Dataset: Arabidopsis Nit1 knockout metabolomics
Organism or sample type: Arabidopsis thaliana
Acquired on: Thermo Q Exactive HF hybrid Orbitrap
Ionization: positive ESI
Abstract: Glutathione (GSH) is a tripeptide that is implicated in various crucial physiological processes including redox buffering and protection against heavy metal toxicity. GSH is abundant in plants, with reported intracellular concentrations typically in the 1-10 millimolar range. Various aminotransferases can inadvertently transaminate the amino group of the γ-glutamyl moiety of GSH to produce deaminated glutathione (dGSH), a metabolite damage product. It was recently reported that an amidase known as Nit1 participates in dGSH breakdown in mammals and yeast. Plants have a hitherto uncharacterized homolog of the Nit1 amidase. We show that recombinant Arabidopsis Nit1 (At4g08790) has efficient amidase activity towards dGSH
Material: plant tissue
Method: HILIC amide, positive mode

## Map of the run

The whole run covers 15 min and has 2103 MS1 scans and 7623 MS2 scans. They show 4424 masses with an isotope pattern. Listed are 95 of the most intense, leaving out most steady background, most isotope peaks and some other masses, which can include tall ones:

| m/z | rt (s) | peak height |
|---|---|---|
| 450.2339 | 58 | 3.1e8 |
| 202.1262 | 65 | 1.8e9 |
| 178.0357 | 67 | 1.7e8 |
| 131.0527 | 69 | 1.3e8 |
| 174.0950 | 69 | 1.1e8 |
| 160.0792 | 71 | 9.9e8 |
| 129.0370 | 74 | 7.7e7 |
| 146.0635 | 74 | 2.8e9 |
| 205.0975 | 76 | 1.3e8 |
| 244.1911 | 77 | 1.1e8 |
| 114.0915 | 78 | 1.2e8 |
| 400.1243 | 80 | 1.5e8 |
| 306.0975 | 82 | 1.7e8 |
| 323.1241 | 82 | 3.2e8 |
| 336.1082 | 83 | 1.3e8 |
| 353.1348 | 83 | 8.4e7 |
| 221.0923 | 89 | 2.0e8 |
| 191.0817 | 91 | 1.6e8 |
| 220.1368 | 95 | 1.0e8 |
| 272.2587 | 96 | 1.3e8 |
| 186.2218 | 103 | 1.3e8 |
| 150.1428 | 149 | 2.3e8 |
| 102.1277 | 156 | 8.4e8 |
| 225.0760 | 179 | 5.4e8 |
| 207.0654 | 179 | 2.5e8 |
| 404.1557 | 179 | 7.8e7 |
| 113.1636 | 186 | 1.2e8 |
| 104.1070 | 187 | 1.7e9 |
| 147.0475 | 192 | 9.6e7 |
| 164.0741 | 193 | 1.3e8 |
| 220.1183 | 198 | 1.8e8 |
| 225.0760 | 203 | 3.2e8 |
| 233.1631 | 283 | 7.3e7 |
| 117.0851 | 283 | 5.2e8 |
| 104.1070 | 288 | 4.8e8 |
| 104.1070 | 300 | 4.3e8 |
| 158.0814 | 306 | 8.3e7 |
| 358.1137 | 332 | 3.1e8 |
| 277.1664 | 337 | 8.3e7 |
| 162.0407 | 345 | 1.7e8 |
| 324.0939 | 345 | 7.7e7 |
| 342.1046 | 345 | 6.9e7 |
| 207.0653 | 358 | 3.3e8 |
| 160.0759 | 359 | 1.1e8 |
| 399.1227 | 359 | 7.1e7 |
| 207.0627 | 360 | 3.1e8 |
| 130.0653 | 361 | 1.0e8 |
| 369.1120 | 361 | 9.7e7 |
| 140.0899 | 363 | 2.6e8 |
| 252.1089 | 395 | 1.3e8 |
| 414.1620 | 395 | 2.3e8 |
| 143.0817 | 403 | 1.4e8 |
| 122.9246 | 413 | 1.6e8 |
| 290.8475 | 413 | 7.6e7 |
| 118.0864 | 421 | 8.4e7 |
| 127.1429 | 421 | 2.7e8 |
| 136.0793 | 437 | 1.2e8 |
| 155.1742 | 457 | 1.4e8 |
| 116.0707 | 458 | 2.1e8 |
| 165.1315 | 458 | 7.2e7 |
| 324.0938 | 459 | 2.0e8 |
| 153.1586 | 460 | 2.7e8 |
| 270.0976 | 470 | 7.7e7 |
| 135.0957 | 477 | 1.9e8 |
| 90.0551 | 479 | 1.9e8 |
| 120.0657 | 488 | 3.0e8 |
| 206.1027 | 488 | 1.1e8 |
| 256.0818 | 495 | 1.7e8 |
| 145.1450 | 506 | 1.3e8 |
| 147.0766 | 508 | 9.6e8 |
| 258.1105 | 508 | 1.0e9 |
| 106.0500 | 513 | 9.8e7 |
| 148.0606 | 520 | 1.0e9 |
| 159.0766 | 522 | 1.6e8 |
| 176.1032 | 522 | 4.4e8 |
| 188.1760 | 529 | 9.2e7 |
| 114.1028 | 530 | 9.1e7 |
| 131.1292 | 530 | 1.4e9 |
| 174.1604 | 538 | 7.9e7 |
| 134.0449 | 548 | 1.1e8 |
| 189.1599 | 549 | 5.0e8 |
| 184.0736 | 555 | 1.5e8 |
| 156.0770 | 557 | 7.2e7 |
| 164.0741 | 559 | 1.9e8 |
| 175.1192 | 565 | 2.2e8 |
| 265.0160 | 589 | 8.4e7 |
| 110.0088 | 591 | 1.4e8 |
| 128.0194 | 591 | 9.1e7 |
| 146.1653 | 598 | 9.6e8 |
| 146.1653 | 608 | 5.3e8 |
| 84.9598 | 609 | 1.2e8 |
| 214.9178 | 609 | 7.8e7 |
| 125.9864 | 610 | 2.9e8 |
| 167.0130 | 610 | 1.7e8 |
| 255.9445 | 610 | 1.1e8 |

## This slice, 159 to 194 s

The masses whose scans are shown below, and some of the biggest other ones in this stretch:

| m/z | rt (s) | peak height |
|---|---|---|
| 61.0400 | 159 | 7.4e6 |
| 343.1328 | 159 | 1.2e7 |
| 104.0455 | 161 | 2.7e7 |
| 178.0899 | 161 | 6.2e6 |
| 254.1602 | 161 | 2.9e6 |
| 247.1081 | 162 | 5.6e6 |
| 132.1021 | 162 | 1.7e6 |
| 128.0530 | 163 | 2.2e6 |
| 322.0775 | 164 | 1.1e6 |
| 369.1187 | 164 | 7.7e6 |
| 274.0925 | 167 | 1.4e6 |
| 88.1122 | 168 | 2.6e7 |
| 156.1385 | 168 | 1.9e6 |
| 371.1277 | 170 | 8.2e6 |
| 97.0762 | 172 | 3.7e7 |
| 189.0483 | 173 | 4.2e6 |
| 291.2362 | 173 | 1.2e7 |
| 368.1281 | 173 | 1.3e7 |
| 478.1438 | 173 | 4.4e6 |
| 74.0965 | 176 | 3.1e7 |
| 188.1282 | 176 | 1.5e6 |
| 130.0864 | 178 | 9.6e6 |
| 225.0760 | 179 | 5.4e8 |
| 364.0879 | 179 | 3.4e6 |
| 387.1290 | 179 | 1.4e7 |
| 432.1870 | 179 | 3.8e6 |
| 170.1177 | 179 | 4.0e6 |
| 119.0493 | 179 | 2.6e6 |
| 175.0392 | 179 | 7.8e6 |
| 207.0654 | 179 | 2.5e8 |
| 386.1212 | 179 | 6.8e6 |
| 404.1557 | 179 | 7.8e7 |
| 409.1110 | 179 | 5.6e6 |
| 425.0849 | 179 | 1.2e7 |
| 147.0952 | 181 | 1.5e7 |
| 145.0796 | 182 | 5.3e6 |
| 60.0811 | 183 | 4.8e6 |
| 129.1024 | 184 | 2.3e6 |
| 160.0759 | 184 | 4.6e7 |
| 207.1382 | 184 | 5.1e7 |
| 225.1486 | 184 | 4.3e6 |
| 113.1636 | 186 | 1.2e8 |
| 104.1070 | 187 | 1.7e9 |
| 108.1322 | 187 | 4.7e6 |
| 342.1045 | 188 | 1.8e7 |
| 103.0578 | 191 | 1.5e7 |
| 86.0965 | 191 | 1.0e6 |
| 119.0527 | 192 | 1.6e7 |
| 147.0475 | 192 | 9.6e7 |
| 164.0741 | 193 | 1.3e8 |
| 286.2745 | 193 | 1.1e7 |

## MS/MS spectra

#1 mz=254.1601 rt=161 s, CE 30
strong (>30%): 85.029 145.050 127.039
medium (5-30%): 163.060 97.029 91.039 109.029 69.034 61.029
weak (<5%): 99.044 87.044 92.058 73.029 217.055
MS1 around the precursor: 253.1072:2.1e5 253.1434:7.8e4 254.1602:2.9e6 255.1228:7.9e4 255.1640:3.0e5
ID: Ion C10H24NO6+, likely [M+NH4]+ of C10H20O6; structure open. Estimated probability 0.99.
Candidates for C10H20O6 [M+NH4]+, with the chance of each:
- Butyl-a-glucopyranoside, CCCCOC1OC(CO)C(O)C(O)C1O (0.29)
- 2-butan-2-yloxy-6-(hydroxymethyl)oxane-3,4,5-triol, CCC(C)OC1OC(CO)C(O)C(O)C1O (0.09)
- 2-(hydroxymethyl)-6-(2-methylpropoxy)oxane-3,4,5-triol, CC(C)COC1OC(CO)C(O)C(O)C1O (0.07)
- n-butyl-beta-d-fructopyranoside, CCCCOC1(CO)OCC(O)C(O)C1O (0.03)
- none of these (0.52)
Annotated peaks:
- 61.029: C2H5O2+ (loss of C8H19NO4)
- 69.034: C4H5O+
- 85.029: C4H5O2+
- 87.044: C4H7O2+
- 91.039: C3H7O3+ (loss of C7H17NO3)
- 97.029: C5H5O2+
- 99.044: C5H7O2+
- 109.029: C6H5O2+
- 127.039: C6H7O3+

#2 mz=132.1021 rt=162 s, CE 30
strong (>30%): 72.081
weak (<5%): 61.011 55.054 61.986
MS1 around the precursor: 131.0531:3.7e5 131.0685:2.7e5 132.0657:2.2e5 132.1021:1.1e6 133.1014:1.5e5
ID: Ion C6H14NO2+, likely [M+H]+ of C6H13NO2; structure open. Estimated probability 0.84. Class: Carboxylic acids and derivatives.
Candidates for C6H13NO2 [M+H]+, with the chance of each:
- Valine methyl ester, COC(=O)C(N)C(C)C (0.08)
- 3-Aminocaproic acid, CCCC(N)CC(=O)O (0.04)
- none of these (0.88)
Annotated peaks:
- 72.081: C4H10N+ (loss of C2H4O2)

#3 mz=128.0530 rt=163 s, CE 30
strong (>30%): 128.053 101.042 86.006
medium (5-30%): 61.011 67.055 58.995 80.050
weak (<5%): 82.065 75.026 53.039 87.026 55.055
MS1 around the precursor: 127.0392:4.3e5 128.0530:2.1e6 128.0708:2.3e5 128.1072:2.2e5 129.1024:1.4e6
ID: Ion formula C6H10NS+; adduct and structure open. Estimated probability 1.00.
Annotated peaks:
- 58.995: C2H3S+ (loss of C4H7N)
- 61.011: C2H5S+ (loss of C4H5N)
- 67.055: C5H7+ (loss of CH3NS)
- 75.026: C3H7S+ (loss of C3H3N)
- 80.050: C5H6N+ (loss of CH4S)
- 82.065: C5H8N+ (loss of CH2S)
- 86.006: C3H4NS+ (loss of C3H6)
- 101.042: C5H9S+ (loss of HCN)
- 128.053: C6H10NS+ precursor

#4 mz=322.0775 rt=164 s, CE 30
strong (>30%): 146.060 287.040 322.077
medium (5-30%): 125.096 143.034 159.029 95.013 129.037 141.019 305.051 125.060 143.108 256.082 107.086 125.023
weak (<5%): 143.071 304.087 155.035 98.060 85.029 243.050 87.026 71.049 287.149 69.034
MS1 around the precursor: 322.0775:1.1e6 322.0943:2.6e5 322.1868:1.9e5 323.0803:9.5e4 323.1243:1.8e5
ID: Ion formula C11H16NO10+; adduct and structure open. Estimated probability 0.90.
Annotated peaks:
- 95.013: C5H3O2+
- 107.086: C8H11+
- 125.023: C6H5O3+ (loss of C5H11NO7)
- 125.060: C7H9O2+ (loss of C4H7NO8)
- 125.096: C8H13O+ (loss of C3H3NO9)
- 141.019: C6H5O4+ (loss of C5H11NO6)
- 143.034: C6H7O4+ (loss of C5H9NO6)
- 143.108: C8H15O2+ (loss of C3HNO8)
- 159.029: C6H7O5+ (loss of C5H9NO5)
- 287.040: C11H11O9+ (loss of H2O + NH3)
- 305.051: C11H13O10+ (loss of NH3)
- 322.077: C11H16NO10+ precursor

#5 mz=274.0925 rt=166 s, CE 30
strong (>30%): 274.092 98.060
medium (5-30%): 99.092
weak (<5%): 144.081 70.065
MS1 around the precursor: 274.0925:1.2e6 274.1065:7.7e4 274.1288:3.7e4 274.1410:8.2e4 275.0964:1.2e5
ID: Ion formula C11H16NO7+; adduct and structure open. This ion alone may not settle the call. Estimated probability 0.92.
Annotated peaks:
- 98.060: C5H8NO+ (loss of C6H8O6)
- 274.092: C11H16NO7+ precursor

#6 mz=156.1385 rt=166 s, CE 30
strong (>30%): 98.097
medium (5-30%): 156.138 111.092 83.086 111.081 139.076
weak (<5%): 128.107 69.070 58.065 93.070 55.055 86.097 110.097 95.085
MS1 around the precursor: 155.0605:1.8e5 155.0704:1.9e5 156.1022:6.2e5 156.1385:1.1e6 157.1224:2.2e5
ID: Ion formula C9H18NO+; adduct and structure open. Estimated probability 0.99.
Candidates for C9H17NO [M+H]+, with the chance of each:
- Triacetonamine, CC1(C)CC(=O)CC(C)(C)N1 (0.16)
- none of these (0.84)
Annotated peaks:
- 69.070: C5H9+ (loss of C4H9NO)
- 83.086: C6H11+ (loss of C3H7NO)
- 98.097: C6H12N+ (loss of C3H6O)
- 111.081: C7H11O+ (loss of C2H7N)
- 128.107: C7H14NO+ (loss of C2H4)
- 156.138: C9H18NO+ precursor

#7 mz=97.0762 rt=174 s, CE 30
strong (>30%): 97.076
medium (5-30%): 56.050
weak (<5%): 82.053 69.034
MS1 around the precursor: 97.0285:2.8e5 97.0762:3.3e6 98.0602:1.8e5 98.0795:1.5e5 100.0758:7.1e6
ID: Ion formula C5H9N2+; adduct and structure open. Estimated probability 1.00.
Annotated peaks:
- 56.050: C3H6N+ (loss of C2H3N)
- 97.076: C5H9N2+ precursor

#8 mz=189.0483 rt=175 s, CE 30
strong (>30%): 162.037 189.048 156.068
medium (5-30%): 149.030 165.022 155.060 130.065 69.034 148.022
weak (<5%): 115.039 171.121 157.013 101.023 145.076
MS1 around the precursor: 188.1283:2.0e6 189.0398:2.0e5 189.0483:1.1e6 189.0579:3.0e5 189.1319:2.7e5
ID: Ion formula C10H9N2S+; adduct and structure open. Estimated probability 1.00.
Annotated peaks:
- 130.065: C9H8N+ (loss of CHNS)
- 148.022: C8H6NS+ (loss of C2H3N)
- 149.030: C8H7NS+•
- 155.060: C10H7N2+ (loss of H2S)
- 156.068: C10H8N2+•
- 162.037: C9H8NS+ (loss of HCN)
- 189.048: C10H9N2S+ precursor

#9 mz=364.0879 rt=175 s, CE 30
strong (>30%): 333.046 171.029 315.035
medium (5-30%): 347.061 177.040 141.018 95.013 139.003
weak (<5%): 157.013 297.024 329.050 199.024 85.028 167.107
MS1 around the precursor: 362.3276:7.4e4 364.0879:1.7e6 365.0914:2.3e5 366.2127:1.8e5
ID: Ion C13H18NO11+, likely [M+NH4]+ of C13H14O11; structure open. Estimated probability 0.99.
Annotated peaks:
- 95.013: C5H3O2+
- 141.018: C6H5O4+
- 157.013: C6H5O5+
- 171.029: C7H7O5+ (loss of C6H11NO6)
- 177.040: C6H9O6+ (loss of C7H9NO5)
- 315.035: C12H11O10+
- 333.046: C12H13O11+ (loss of CH5N)
- 347.061: C13H15O11+ (loss of NH3)

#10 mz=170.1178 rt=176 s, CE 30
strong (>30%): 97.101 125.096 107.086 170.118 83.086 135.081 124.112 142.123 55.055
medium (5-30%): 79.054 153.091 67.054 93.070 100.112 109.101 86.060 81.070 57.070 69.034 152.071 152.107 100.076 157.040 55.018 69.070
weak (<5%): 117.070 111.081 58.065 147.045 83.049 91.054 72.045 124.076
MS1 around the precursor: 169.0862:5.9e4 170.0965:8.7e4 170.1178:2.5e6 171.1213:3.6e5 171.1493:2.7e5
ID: Ion formula C9H16NO2+; adduct and structure open. Estimated probability 1.00.
Annotated peaks:
- 55.018: C3H3O+ (loss of C6H13NO)
- 55.055: C4H7+ (loss of C5H9NO2)
- 57.070: C4H9+ (loss of C5H7NO2)
- 67.054: C5H7+ (loss of C4H9NO2)
- 69.034: C4H5O+ (loss of C5H11NO)
- 69.070: C5H9+ (loss of C4H7NO2)
- 79.054: C6H7+ (loss of C3H9NO2)
- 81.070: C6H9+ (loss of C3H7NO2)
- 83.086: C6H11+ (loss of C3H5NO2)
- 86.060: C4H8NO+ (loss of C5H8O)
- 93.070: C7H9+ (loss of C2H7NO2)
- 97.101: C7H13+ (loss of C2H3NO2)
- 100.076: C5H10NO+ (loss of C4H6O)
- 100.112: C6H14N+ (loss of C3H2O2)
- 107.086: C8H11+ (loss of CH5NO2)
- 109.101: C8H13+ (loss of CH3NO2)
- 124.112: C8H14N+ (loss of CH2O2)
- 125.096: C8H13O+ (loss of CH3NO)
- 135.081: C9H11O+ (loss of H2O + NH3)
- 142.123: C8H16NO+ (loss of CO)
- 152.107: C9H14NO+ (loss of H2O)
- 153.091: C9H13O2+ (loss of NH3)
- 170.118: C9H16NO2+ precursor

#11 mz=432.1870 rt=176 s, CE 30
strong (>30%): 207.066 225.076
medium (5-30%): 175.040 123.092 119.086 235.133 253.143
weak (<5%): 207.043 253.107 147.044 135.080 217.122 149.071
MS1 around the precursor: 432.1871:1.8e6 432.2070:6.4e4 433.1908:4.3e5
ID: Ion C19H30NO10+, likely [M+NH4]+ of C19H26O10; structure open. Estimated probability 0.95.
Candidates for C19H26O10 [M+NH4]+, with the chance of each:
- CCOC1OC(COC(=O)C=Cc2cc(OC)c(O)c(OC)c2)C(O)C(O)C1O (in silico) (0.13)
- CCOC1OC(CO)C(O)C(O)C1OC(=O)C=Cc1cc(OC)c(O)c(OC)c1 (0.05)
- none of these (0.82)
Annotated peaks:
- 119.086: C9H11+
- 175.040: C10H7O3+
- 207.066: C11H11O4+
- 225.076: C11H13O5+
- 235.133: C14H19O3+ (loss of C5H11NO7)
- 253.143: C14H21O4+ (loss of C5H9NO6)

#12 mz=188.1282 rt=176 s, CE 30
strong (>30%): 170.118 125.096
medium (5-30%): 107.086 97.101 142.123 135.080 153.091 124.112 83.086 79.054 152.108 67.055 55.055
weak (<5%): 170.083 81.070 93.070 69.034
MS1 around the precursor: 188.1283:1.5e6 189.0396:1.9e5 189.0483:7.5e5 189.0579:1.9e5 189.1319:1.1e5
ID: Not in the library, but it fragments like Azelaic acid (O=C(O)CCCCCCCC(=O)O) offset by -0.9840 = +HN -O. 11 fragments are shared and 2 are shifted. So [M+H]+ of C9H17NO3. Treat the relationship as a lead only.
Annotated peaks:
- 55.055: C4H7+ (loss of C5H11NO3)
- 67.055: C5H7+ (loss of C4H11NO3)
- 79.054: C6H7+
- 81.070: C6H9+ (loss of C3H9NO3)
- 83.086: C6H11+ (loss of C3H7NO3)
- 93.070: C7H9+
- 97.101: C7H13+ (loss of C2H5NO3)
- 107.086: C8H11+
- 124.112: C8H14N+ (loss of CH2O2 + H2O)
- 125.096: C8H13O+ (loss of CH5NO2)
- 135.080: C9H11O+ (loss of 2 H2O + NH3)
- 142.123: C8H16NO+ (loss of CH2O2)
- 152.108: C9H14NO+ (loss of 2 H2O)
- 153.091: C9H13O2+ (loss of H2O + NH3)
- 170.118: C9H16NO2+ (loss of H2O)

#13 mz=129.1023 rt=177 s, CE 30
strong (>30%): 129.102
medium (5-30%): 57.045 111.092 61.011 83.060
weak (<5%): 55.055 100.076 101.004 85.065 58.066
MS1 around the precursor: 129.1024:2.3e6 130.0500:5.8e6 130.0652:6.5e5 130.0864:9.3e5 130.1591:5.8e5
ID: Ion formula C6H13N2O+; adduct and structure open. Estimated probability 0.99.
Annotated peaks:
- 55.055: C4H7+ (loss of C2H6N2O)
- 57.045: C2H5N2+ (loss of C4H8O)
- 58.066: C3H8N+ (loss of C3H5NO)
- 83.060: C4H7N2+ (loss of C2H6O)
- 100.076: C5H10NO+ (loss of CH3N)
- 111.092: C6H11N2+ (loss of H2O)
- 129.102: C6H13N2O+ precursor

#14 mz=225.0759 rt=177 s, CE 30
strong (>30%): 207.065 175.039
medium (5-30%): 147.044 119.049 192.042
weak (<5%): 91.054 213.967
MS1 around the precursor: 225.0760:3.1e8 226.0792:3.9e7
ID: Neutral formula C11H12O5 ([M+H]+); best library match Sinapic acid, SMILES COc1cc(C=CC(=O)O)cc(OC)c1O.
Annotated peaks:
- 91.054: C7H7+ benzyl/tropylium
- 119.049: C8H7O+ (loss of C3H6O4)
- 147.044: C9H7O2+ coumaroyl acylium
- 175.039: C10H7O3+
- 192.042: C10H8O4+•
- 207.065: C11H11O4+ (loss of H2O)

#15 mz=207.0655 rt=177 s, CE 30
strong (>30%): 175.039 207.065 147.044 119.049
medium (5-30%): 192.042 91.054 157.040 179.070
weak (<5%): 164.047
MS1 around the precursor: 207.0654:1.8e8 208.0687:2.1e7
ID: Comes out with scan 14, and together they fit one molecule, C11H12O5, as [M+H]+ there and [M+H-H2O]+ here. So this ion is probably C11H11O4+.
Annotated peaks:
- 91.054: C7H7+ (loss of C4H4O4)
- 119.049: C8H7O+ (loss of C3H4O3)
- 147.044: C9H7O2+ (loss of C2H4O2)
- 175.039: C10H7O3+ (loss of CH4O)
- 179.070: C10H11O3+ (loss of CO)
- 192.042: C10H8O4+•
- 207.065: C11H11O4+ precursor

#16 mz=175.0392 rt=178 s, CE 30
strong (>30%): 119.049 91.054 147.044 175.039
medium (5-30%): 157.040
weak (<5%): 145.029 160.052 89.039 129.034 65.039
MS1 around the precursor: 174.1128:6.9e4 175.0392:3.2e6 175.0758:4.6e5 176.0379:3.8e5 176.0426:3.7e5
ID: Elutes with scan 14, which has this ion among its fragments, so it may be a piece broken off in the ion source. Without that clue: Ion formula C10H7O3+; adduct and structure open. Possibly formed in the source. Estimated probability 1.00.
Annotated peaks:
- 91.054: C7H7+ (loss of C3O3)
- 119.049: C8H7O+ (loss of C2O2)
- 145.029: C9H5O2+ (loss of CH2O)
- 147.044: C9H7O2+ (loss of CO)
- 175.039: C10H7O3+ precursor

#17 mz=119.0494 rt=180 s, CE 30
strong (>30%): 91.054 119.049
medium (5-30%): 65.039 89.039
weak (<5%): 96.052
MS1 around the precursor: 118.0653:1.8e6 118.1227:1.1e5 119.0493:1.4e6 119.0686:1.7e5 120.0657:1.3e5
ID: Elutes with scan 14, which has this ion among its fragments, so it may be a piece broken off in the ion source. From this scan alone: Ion formula C8H7O+; adduct and structure open. Estimated probability 1.00.
Annotated peaks:
- 65.039: C5H5+ (loss of C3H2O)
- 89.039: C7H5+ (loss of CH2O)
- 91.054: C7H7+ (loss of CO)
- 119.049: C8H7O+ precursor

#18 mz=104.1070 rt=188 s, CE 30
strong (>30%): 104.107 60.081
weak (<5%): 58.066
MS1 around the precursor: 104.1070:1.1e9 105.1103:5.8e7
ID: Choline, C[N+](C)(C)CCO; C5H14NO, [M]+. No standard was run. Estimated probability 0.93. Class: Organonitrogen compounds.
Candidates for C5H14NO [M]+, with the chance of each:
- Choline, C[N+](C)(C)CCO (0.93)
- none of these (0.07)
Annotated peaks:
- 58.066: C3H8N+ dimethyliminium
- 60.081: C3H10N+ protonated trimethylamine
- 104.107: C5H14NO+ precursor

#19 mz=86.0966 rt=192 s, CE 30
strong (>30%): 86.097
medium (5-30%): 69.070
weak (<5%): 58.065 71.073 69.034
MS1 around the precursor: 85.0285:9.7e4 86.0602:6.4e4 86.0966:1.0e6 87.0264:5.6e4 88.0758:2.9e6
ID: Ion C5H12N+, likely [M+H]+ of C5H11N; structure open. Estimated probability 0.89.
Candidates for C5H11N [M+H]+, with the chance of each:
- Piperidine, C1CCNCC1 (0.20)
- 3-methylbutan-1-imine, CC(C)CC=N (0.10)
- 2-methylbutan-1-imine, CCC(C)C=N (0.04)
- none of these (0.66)
Annotated peaks:
- 58.065: C3H8N+ (loss of C2H4)
- 69.070: C5H9+ (loss of NH3)
- 86.097: C5H12N+ precursor

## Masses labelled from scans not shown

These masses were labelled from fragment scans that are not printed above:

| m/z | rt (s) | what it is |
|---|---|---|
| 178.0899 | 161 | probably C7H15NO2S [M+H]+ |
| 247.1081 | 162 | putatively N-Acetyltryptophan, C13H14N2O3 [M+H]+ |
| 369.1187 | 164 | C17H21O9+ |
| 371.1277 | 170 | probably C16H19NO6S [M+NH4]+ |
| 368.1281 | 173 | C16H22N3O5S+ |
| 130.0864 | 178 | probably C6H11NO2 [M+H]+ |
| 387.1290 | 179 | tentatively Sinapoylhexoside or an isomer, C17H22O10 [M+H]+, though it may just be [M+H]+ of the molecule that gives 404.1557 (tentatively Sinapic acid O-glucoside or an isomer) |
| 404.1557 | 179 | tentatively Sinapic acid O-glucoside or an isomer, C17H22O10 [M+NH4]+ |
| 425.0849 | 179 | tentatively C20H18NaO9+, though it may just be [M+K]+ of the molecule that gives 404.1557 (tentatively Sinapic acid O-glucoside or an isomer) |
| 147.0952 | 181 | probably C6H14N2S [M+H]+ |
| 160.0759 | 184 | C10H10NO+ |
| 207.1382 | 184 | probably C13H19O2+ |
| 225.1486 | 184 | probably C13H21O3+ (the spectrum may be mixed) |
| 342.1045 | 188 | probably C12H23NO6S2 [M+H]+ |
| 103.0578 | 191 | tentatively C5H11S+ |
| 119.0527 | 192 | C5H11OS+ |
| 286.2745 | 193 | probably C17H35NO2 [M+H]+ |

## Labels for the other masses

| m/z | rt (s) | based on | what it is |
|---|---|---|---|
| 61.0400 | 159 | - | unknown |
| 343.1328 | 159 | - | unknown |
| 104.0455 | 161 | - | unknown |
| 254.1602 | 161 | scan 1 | probably C10H20O6 [M+NH4]+ |
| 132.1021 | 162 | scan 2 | probably C6H13NO2 [M+H]+ |
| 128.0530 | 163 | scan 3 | C6H10NS+ |
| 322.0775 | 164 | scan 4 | C11H16NO10+ |
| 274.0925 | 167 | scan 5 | probably C11H16NO7+ |
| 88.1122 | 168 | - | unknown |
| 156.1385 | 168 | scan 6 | C9H18NO+ |
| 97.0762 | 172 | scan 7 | C5H9N2+ |
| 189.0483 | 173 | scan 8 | C10H9N2S+ |
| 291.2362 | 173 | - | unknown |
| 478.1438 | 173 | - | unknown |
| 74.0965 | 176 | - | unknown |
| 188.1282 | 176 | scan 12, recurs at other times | probably C9H17NO3 [M+H]+ (perhaps background, or a peak's tail) |
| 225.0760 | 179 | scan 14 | putatively Sinapic acid, C11H12O5 [M+H]+ |
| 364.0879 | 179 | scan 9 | probably C13H14O11 [M+NH4]+ |
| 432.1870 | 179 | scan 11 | probably C19H26O10 [M+NH4]+ |
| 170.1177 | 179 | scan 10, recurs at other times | C9H16NO2+ (perhaps background, or a peak's tail) |
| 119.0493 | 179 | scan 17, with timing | C8H7O+, probably an in-source fragment of the molecule that gives 225.0760 (putatively Sinapic acid) |
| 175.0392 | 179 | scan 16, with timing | C10H7O3+, probably an in-source fragment of the molecule that gives 225.0760 (putatively Sinapic acid) |
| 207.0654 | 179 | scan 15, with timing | probably [M+H-H2O]+ of the molecule that gives 225.0760 (putatively Sinapic acid) |
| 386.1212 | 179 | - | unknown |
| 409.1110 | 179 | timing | probably [M+Na]+ of the molecule that gives 404.1557 (tentatively Sinapic acid O-glucoside or an isomer) |
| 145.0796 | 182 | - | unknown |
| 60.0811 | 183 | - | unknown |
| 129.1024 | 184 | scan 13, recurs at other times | C6H13N2O+ (perhaps background, or a peak's tail) |
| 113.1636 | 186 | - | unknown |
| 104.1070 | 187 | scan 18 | Choline, C5H14NO [M]+ |
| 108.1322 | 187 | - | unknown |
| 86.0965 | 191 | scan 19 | probably C5H11N [M+H]+ |
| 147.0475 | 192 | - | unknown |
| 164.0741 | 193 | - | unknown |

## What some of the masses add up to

- At 179 s, 4 masses probably come from one molecule, putatively Sinapic acid (C11H12O5): 225.0760 [M+H]+, 207.0654 [M+H-H2O]+, 119.0493 fragment and 175.0392 fragment.
- At 179 s, 2 masses probably come from one molecule, tentatively Sinapic acid O-glucoside or an isomer (C17H22O10): 404.1557 [M+NH4]+ and 409.1110 [M+Na]+.